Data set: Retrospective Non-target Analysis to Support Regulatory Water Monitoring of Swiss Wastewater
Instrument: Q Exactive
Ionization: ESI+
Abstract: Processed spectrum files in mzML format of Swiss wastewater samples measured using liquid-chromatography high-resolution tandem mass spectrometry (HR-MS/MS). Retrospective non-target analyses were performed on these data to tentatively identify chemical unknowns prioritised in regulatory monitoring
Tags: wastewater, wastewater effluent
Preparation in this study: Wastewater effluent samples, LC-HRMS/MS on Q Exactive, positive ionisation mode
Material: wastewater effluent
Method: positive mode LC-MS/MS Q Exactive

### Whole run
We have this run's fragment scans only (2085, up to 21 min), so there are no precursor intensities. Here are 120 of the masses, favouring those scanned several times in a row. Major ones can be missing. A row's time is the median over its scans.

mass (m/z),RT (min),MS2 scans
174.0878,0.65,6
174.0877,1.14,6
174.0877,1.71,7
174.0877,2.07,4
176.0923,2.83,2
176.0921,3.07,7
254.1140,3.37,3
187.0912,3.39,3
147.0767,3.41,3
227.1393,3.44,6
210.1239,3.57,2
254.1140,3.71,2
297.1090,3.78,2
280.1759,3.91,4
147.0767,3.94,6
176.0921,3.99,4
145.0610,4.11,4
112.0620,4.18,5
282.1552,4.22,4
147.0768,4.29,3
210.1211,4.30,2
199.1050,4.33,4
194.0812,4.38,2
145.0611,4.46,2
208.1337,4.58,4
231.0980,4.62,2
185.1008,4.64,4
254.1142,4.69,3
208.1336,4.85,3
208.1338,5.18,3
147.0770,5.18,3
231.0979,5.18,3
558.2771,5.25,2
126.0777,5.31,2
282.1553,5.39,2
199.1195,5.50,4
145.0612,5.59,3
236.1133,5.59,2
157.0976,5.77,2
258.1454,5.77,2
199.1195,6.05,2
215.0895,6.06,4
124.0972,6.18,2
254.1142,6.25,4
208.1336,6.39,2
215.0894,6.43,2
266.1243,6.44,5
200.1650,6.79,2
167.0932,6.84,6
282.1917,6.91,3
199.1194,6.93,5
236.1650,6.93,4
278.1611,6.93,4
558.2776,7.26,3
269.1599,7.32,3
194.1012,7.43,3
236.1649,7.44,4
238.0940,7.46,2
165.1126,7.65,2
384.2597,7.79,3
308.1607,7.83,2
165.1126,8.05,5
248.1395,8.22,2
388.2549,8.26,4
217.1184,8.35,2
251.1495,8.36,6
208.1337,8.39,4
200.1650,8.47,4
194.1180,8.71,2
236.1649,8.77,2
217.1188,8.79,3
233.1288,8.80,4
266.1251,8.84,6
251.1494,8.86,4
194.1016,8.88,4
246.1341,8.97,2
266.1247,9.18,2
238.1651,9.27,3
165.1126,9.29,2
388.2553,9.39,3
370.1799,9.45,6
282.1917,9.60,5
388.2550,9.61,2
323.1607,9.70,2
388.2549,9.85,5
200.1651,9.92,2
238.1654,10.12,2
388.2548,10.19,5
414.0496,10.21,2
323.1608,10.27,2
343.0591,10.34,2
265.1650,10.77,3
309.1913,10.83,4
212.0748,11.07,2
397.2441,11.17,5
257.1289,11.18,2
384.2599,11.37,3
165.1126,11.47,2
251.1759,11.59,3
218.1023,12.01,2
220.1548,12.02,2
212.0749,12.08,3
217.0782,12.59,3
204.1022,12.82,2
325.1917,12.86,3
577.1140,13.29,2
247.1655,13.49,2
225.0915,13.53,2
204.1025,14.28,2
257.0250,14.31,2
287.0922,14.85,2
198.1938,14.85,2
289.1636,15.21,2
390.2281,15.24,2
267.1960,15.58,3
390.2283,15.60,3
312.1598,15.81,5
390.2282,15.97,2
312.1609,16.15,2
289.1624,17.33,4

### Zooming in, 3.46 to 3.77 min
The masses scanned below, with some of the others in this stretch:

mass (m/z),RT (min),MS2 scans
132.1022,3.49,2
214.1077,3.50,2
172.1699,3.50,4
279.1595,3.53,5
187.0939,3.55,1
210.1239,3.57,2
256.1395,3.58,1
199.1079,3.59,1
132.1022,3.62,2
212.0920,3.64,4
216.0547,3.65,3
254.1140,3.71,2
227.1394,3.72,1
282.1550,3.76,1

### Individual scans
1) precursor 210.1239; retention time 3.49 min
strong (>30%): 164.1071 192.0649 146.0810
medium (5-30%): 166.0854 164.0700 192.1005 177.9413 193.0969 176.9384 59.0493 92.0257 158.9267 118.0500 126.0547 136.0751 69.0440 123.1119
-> Losses from the precursor: NH3 to 193.0969. By mass alone: 164.1071 C10H14NO+, 59.0493 C3H7O+.

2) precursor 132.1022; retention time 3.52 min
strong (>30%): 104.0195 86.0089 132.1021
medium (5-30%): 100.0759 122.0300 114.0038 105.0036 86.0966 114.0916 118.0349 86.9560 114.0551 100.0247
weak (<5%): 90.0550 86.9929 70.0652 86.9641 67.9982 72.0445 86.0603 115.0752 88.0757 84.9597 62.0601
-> Ion C6H14NO2+, likely [M+H]+ of C6H13NO2; structure open. Some main peaks are unassigned, so the spectrum may be mixed.

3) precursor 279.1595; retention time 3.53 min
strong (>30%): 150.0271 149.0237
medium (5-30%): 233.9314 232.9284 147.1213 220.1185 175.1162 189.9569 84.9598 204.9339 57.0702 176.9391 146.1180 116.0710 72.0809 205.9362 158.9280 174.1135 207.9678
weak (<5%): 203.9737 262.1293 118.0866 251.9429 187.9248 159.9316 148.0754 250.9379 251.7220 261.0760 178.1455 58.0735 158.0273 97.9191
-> Best ion formula, uncertain: C16H23O4+. Some main peaks are unassigned, so the spectrum may be mixed.

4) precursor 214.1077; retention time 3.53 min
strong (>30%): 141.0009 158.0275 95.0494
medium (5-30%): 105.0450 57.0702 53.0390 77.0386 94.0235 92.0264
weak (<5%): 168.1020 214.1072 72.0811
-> Best ion formula, uncertain: C10H16NO4+. The call may need more than this one scan. Some main peaks are unassigned, so the spectrum may be mixed.

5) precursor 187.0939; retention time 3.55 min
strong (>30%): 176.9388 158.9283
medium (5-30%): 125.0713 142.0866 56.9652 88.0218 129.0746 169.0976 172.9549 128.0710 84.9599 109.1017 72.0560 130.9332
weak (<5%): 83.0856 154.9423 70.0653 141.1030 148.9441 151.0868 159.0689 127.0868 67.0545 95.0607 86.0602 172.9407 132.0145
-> By mass alone: 142.0866 C7H12NO2+, 128.0710 C6H10NO2+, 125.0713 C6H9N2O+, 72.0560 C2H6N3+.

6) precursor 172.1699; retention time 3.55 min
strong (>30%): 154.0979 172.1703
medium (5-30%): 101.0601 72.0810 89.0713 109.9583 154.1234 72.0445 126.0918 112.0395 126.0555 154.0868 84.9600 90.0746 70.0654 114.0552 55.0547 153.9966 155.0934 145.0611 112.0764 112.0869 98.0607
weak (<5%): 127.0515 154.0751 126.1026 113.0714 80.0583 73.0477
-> Best ion formula, uncertain: C10H22NO+.

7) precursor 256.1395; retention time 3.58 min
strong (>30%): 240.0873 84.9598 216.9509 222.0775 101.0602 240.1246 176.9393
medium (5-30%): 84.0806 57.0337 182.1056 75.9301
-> No annotation.

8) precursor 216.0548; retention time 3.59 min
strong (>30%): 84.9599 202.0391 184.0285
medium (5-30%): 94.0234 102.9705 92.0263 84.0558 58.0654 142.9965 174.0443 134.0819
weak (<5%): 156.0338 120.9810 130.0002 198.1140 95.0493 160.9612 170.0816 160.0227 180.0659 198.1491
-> Likely calcium adduct ion: CaC7H14NO4+.

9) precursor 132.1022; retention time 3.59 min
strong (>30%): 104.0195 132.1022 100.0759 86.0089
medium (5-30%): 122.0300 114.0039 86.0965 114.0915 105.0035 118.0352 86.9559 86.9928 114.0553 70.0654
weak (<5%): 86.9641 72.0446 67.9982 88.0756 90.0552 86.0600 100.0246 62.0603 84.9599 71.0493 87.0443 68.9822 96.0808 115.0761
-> Ion C6H14NO2+, likely [M+H]+ of C6H13NO2; structure open.

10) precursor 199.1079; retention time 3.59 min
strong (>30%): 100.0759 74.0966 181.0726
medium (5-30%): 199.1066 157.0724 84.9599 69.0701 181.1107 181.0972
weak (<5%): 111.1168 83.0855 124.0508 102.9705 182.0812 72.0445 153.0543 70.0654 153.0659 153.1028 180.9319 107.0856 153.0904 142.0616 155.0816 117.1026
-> Ion C9H15N2O3+, likely [M+H]+ of C9H14N2O3; structure open. This scan alone may not settle the call.
Annotated peaks:
  69.0701 C5H9+
  74.0966 C4H12N+
  83.0855 C6H11+
  100.0759 C5H10NO+ (loss of C4H5NO2)
  111.1168 C8H15+ (loss of CN2O3)
  181.0972 C9H13N2O2+ (loss of H2O)
  199.1066 C9H15N2O3+ (precursor)

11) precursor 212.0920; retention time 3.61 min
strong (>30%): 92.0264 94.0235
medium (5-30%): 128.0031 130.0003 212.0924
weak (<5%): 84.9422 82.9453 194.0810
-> Ion formula C10H14NO4+; adduct and structure open. This scan alone may not settle the call.
Annotated peaks:
  92.0264 C6H4O+•
  212.0924 C10H14NO4+ (precursor)

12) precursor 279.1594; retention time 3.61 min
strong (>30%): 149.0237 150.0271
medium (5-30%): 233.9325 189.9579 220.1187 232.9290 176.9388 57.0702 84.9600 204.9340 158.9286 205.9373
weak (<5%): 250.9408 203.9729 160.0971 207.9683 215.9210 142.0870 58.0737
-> Tentatively Dibutyl phthalate, CCCCOC(=O)c1ccccc1C(=O)OCCCC or a related isomer (C16H22O4, [M+H]+). Some main peaks are unassigned, so the spectrum may be mixed.

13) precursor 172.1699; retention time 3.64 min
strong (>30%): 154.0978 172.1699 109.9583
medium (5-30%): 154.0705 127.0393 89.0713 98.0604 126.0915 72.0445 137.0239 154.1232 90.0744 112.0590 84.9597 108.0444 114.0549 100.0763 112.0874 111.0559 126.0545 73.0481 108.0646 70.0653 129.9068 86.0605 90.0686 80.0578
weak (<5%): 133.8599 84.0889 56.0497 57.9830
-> Best ion formula, uncertain: C10H22NO+. This scan alone may not settle the call.

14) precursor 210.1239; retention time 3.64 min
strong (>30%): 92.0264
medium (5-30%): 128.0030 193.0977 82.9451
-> Candidate ion formulas, none certain: C10H16N3O2+, score 0.54. The first would be C10H15N3O2 as [M+H]+.

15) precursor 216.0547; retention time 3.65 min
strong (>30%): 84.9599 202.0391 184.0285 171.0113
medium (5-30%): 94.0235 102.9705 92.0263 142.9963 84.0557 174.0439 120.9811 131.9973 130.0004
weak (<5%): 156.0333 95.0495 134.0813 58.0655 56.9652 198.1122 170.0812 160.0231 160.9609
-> Likely calcium adduct ion: CaC7H14NO4+.

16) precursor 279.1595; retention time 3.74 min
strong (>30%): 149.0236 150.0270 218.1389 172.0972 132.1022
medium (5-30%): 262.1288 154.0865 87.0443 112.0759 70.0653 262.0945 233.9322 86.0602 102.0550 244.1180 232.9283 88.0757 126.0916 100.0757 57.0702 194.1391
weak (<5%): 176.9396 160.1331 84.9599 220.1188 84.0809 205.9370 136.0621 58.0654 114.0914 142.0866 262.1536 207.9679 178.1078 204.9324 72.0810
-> By mass alone: 132.1022 C6H14NO2+, 126.0916 C7H12NO+, 112.0759 C6H10NO+, 102.0550 C4H8NO2+, 100.0757 C5H10NO+, 88.0757 C4H10NO+, 87.0443 C4H7O2+, 86.0602 C4H8NO+, 70.0653 C4H8N+, 57.0702 C4H9+.

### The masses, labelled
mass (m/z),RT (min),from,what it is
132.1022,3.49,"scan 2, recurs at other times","probably C6H13NO2 [M+H]+ (the spectrum may be mixed) (perhaps background, or a peak's tail)"
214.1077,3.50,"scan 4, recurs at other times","tentatively C10H16NO4+ (the spectrum may be mixed) (perhaps background, or a peak's tail)"
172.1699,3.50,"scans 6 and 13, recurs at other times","tentatively C10H22NO+ (perhaps background, or a peak's tail)"
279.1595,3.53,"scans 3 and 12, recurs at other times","tentatively Dibutyl phthalate or an isomer, C16H22O4 [M+H]+ (the spectrum may be mixed), usually a lab contaminant (perhaps background, or a peak's tail)"
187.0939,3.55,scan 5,unknown
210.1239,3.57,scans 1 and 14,unknown
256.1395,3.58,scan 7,unknown
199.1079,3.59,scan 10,probably C9H14N2O3 [M+H]+
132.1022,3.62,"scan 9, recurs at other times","probably C6H13NO2 [M+H]+ (perhaps background, or a peak's tail)"
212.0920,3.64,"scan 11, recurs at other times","probably C10H14NO4+ (perhaps background, or a peak's tail)"
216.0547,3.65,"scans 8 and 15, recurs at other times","probably a calcium adduct ion (perhaps background, or a peak's tail)"
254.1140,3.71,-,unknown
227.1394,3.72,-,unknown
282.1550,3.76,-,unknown